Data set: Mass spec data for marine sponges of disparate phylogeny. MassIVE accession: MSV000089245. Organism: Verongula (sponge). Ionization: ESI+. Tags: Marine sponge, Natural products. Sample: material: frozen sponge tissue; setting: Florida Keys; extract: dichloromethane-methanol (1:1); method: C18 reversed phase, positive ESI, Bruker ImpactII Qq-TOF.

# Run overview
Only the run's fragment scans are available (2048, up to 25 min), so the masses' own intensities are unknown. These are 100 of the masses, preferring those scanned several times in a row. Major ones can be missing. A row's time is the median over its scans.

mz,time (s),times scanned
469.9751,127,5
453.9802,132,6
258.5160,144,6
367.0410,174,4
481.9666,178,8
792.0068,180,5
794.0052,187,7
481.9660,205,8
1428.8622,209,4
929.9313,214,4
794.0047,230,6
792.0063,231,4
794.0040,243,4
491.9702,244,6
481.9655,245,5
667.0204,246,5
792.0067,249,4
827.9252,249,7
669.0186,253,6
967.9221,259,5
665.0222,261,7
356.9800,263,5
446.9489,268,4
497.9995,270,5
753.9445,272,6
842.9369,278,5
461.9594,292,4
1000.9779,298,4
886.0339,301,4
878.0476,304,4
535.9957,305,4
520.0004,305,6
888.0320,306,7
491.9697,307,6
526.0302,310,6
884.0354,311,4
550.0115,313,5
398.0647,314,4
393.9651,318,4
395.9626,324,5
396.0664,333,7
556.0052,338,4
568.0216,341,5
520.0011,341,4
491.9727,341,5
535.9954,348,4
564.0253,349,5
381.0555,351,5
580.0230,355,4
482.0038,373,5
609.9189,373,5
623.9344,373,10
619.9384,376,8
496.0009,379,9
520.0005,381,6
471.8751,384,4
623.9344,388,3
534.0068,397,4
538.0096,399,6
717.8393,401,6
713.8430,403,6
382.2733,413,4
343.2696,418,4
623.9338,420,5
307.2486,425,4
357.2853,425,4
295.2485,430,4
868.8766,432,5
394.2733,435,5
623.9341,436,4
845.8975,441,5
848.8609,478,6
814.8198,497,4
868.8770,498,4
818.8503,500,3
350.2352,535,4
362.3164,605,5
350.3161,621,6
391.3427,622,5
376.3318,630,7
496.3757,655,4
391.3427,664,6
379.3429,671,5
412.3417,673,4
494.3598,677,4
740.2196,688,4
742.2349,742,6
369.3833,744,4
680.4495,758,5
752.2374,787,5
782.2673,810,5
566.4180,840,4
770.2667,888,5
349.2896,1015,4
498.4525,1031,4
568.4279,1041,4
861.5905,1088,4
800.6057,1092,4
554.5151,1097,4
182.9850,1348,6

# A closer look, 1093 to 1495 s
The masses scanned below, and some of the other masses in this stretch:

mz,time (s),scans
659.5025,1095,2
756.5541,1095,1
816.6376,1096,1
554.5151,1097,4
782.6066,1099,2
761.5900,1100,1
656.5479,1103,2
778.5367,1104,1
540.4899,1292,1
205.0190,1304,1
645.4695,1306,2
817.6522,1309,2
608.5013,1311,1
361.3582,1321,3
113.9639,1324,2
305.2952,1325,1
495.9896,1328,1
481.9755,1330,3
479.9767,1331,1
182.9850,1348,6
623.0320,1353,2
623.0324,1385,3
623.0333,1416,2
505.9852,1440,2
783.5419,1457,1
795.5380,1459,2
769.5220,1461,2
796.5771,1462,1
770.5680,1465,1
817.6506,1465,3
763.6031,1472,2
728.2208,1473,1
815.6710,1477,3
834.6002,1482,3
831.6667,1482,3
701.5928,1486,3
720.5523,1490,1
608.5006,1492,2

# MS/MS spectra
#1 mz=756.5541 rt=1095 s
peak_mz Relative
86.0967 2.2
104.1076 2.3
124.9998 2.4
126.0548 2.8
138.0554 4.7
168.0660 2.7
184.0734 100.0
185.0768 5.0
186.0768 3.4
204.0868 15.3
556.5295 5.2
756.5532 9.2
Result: Lipid: PC 34:3 (C42H78NO8P, [M+H]+).
Annotated peaks: m/z 138.0554 C7H8NO2+; m/z 184.0734 C5H15NO4P+; m/z 204.0868 C8H14NO5+; m/z 556.5295 C34H70NO4+

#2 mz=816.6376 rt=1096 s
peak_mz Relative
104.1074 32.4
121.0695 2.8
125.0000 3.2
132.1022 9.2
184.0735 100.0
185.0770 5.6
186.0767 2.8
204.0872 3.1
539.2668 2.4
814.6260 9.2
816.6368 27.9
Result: Tentatively the lipid PC 38:2 (C46H88NO8P, [M+H]+). What was isolated is the M+2 isotope of that ion. Estimated probability 0.69.

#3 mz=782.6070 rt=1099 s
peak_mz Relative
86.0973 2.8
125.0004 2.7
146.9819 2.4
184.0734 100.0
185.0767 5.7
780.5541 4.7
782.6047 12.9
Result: Best ion formula, uncertain: C45H85NO7P+. Estimated probability 0.85.
Annotated peaks: m/z 184.0734 C5H15NO4P+; m/z 782.6047 C45H85NO7P+ precursor

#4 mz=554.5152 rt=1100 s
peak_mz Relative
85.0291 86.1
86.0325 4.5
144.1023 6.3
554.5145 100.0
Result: The ion is C34H68NO4+. Estimated probability 0.99. Likely class: Fatty Acyls.
Annotated peaks: m/z 85.0291 C4H5O2+; m/z 144.1023 C7H14NO2+; m/z 554.5145 C34H68NO4+ precursor

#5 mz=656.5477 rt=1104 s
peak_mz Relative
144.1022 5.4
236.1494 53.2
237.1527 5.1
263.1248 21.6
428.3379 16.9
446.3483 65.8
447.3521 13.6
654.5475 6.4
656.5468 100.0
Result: Fragments are those of a DGTS or DGTA betaine lipid. Mass fits DGTS 28:0, C38H73NO7, as [M+H]+. Sum composition; the individual chains are not resolved.
Annotated peaks: m/z 144.1022 C7H14NO2+; m/z 236.1494 C10H22NO5+; m/z 428.3379 C24H46NO5+; m/z 446.3483 C24H48NO6+; m/z 656.5468 C38H74NO7+ precursor

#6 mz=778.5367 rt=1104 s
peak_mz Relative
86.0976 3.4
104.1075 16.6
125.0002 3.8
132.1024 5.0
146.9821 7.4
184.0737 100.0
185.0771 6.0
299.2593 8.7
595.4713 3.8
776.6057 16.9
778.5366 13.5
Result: C44H77NO8P+; most likely C44H76NO8P as [M+H]+. No structure assigned. Estimated probability 0.92. Likely class: Glycerophospholipids.
Annotated peaks: m/z 104.1075 C5H14NO+; m/z 132.1024 C6H14NO2+; m/z 184.0737 C5H15NO4P+; m/z 299.2593 C18H35O3+; m/z 778.5366 C44H77NO8P+ precursor

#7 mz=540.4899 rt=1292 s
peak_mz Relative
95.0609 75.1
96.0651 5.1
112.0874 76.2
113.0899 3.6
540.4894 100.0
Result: The ion is C35H62N3O+. Estimated probability 0.99. Likely class: Fatty Acyls.
Annotated peaks: m/z 95.0609 C5H7N2+; m/z 112.0874 C5H10N3+; m/z 540.4894 C35H62N3O+ precursor

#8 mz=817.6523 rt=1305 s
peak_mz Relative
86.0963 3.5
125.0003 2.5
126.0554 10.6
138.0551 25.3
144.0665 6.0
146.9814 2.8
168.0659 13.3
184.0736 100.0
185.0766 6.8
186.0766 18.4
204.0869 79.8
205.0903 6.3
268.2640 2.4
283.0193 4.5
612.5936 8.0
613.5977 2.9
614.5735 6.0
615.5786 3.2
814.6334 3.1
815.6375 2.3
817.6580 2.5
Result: Small ions: 168.0659 C8H10NO3+, 138.0551 C7H8NO2+, 126.0554 C6H8NO2+. Formula: undetermined. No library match.

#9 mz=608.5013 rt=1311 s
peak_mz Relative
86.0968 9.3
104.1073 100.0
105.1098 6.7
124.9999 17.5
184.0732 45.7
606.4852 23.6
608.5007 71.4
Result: Lipid LPC O-25:0 (C33H70NO6P, [M+H]+); chains and positions are not fixed. Estimated probability 0.92.
Annotated peaks: m/z 86.0968 C5H12N+; m/z 104.1073 C5H14NO+; m/z 124.9999 C2H6O4P+; m/z 184.0732 C5H15NO4P+; m/z 608.5007 C33H71NO6P+ precursor

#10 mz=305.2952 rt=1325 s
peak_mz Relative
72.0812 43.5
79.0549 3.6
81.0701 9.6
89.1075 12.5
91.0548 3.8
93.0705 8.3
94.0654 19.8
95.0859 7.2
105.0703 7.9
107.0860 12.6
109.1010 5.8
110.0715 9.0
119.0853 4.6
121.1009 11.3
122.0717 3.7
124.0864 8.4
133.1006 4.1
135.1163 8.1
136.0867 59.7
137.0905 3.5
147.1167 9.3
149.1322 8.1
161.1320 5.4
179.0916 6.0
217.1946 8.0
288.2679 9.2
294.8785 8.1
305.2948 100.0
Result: Best ion formula, uncertain: C20H37N2+. Estimated probability 0.55.
Annotated peaks: m/z 72.0812 C4H10N+; m/z 79.0549 C6H7+; m/z 81.0701 C6H9+; m/z 89.1075 C4H13N2+; m/z 91.0548 C7H7+; m/z 93.0705 C7H9+; m/z 94.0654 C6H8N+; m/z 95.0859 C7H11+; m/z 105.0703 C8H9+; m/z 107.0860 C8H11+; m/z 109.1010 C8H13+; m/z 119.0853 C9H11+; m/z 121.1009 C9H13+; m/z 133.1006 C10H13+; m/z 135.1163 C10H15+; m/z 147.1167 C11H15+; m/z 149.1322 C11H17+; m/z 161.1320 C12H17+; m/z 217.1946 C16H25+ loss of C4H12N2; m/z 288.2679 C20H34N+ loss of NH3; m/z 305.2948 C20H37N2+ precursor

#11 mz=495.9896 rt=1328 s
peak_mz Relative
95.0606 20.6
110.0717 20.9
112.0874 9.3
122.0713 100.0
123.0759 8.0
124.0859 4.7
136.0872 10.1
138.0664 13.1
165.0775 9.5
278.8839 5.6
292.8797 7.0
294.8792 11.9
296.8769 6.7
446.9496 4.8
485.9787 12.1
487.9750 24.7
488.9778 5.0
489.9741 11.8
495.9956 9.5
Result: Small ions: 138.0664 C6H8N3O+, 122.0713 C6H8N3+, 95.0606 C5H7N2+. Formula: undetermined. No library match.

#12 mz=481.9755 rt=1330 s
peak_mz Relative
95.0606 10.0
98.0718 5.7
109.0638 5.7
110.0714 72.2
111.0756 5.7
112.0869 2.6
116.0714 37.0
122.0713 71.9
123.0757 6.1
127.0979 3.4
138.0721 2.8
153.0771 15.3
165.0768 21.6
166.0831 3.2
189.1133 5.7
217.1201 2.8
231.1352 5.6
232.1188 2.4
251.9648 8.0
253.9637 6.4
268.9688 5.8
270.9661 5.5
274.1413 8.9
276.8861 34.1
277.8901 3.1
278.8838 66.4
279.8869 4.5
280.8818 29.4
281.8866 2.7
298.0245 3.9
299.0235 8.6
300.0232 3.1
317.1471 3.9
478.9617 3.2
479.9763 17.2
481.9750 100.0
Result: Small ions: 122.0713 C6H8N3+, 116.0714 C5H10NO2+, 110.0714 C5H8N3+, 95.0606 C5H7N2+. Possible markers: 110.0714 (histidine immonium). Formula: undetermined. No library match.

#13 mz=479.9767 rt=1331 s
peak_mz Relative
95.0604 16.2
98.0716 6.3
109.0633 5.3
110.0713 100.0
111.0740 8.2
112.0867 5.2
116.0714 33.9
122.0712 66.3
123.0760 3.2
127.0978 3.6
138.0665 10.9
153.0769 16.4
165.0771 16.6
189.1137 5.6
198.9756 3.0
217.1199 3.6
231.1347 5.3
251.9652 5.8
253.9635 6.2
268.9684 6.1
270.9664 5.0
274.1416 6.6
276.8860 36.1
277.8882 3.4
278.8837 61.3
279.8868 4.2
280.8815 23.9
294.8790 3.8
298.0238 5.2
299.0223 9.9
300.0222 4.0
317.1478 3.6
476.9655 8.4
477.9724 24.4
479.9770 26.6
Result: Small ions: 122.0712 C6H8N3+, 116.0714 C5H10NO2+, 112.0867 C5H10N3+, 110.0713 C5H8N3+, 95.0604 C5H7N2+. Possible markers: 110.0713 (histidine immonium). Formula: undetermined. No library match.

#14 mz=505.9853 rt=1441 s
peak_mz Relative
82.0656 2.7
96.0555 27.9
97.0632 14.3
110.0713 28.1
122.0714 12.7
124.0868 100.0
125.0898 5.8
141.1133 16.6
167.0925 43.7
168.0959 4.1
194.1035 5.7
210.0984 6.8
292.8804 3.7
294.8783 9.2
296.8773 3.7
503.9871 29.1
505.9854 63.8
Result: Small ions: 141.1133 C6H13N4+, 124.0868 C6H10N3+, 122.0714 C6H8N3+, 110.0713 C5H8N3+, 96.0555 C4H6N3+. Possible markers: 110.0713 (histidine immonium). Formula: undetermined. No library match.

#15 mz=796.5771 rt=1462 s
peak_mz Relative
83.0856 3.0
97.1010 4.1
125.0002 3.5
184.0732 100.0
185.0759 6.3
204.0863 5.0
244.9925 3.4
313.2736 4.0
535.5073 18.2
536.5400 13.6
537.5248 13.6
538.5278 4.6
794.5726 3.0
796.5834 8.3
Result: Best ion formula, uncertain: C45H81NO8P+.

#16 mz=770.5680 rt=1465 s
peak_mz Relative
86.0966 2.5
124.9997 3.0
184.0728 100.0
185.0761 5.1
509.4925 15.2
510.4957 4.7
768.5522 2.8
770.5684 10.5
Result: The ion is C43H81NO8P+. Estimated probability 1.00. Likely class: Glycerophospholipids.
Annotated peaks: m/z 184.0728 C5H15NO4P+; m/z 509.4925 C33H65O3+; m/z 770.5684 C43H81NO8P+ precursor

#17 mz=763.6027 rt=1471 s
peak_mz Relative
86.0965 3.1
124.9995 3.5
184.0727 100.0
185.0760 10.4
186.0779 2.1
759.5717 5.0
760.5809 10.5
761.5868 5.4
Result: Likely the lipid PC 34:0 (C42H84NO8P, [M+H]+). What was isolated is the M+1 isotope of that ion. Estimated probability 0.83.

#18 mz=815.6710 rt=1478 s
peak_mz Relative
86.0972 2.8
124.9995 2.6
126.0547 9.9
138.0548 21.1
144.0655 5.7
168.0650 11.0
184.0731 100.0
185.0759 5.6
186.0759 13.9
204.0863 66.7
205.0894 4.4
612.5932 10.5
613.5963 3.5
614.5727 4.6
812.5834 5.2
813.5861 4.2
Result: Mass differences fit C8H13NO5 to 612.5932. Small ions: 144.0655 C6H10NO3+. Formula: undetermined. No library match.

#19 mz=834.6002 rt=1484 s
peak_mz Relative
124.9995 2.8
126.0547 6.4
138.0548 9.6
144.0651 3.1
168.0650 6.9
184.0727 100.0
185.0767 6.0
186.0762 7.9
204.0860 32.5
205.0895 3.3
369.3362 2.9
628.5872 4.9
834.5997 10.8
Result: Fragments are those of a phosphatidylcholine. Mass fits PC 40:6, C48H84NO8P, as [M+H]+.
Annotated peaks: m/z 126.0547 C6H8NO2+; m/z 138.0548 C7H8NO2+; m/z 168.0650 C8H10NO3+; m/z 184.0727 C5H15NO4P+; m/z 204.0860 C8H14NO5+; m/z 628.5872 C38H78NO5+; m/z 834.5997 C48H85NO8P+ precursor

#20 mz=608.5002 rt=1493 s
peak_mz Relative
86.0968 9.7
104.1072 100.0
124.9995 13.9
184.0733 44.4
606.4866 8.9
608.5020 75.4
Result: Lipid LPC O-25:0 (C33H70NO6P, [M+H]+); chains and positions are not fixed. Estimated probability 0.92.
Annotated peaks: m/z 86.0968 C5H12N+; m/z 104.1072 C5H14NO+; m/z 124.9995 C2H6O4P+; m/z 184.0733 C5H15NO4P+; m/z 608.5020 C33H71NO6P+ precursor

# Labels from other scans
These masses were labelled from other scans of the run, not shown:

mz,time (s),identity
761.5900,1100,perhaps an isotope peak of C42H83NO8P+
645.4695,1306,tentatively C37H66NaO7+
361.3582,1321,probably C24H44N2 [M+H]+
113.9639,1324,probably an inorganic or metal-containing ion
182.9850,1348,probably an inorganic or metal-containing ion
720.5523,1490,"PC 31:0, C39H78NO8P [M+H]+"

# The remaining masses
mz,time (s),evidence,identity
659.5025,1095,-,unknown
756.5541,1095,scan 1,"PC 34:3, C42H78NO8P [M+H]+"
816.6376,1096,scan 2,perhaps an isotope peak of C46H89NO8P+
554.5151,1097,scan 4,C34H68NO4+
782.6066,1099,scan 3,tentatively C45H85NO7P+
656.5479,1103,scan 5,"DGTS 28:0, C38H73NO7 [M+H]+"
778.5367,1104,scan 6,probably C44H76NO8P [M+H]+
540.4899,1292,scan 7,C35H62N3O+
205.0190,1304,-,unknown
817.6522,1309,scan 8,unknown
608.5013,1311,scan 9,"LPC O-25:0, C33H70NO6P [M+H]+"
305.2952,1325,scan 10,tentatively C20H37N2+
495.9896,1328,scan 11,unknown
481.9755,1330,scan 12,unknown
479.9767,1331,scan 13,unknown
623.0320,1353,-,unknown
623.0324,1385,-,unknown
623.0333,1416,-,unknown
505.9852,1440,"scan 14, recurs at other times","unknown (perhaps background, or a peak's tail)"
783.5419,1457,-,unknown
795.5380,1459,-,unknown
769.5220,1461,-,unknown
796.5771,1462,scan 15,perhaps an isotope peak of C45H81NO8P+
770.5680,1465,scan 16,C43H81NO8P+
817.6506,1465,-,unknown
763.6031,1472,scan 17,perhaps an isotope peak of C42H85NO8P+
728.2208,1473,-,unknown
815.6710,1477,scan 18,unknown
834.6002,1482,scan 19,"PC 40:6, C48H84NO8P [M+H]+"
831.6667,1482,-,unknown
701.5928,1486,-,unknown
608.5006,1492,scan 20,"LPC O-25:0, C33H70NO6P [M+H]+"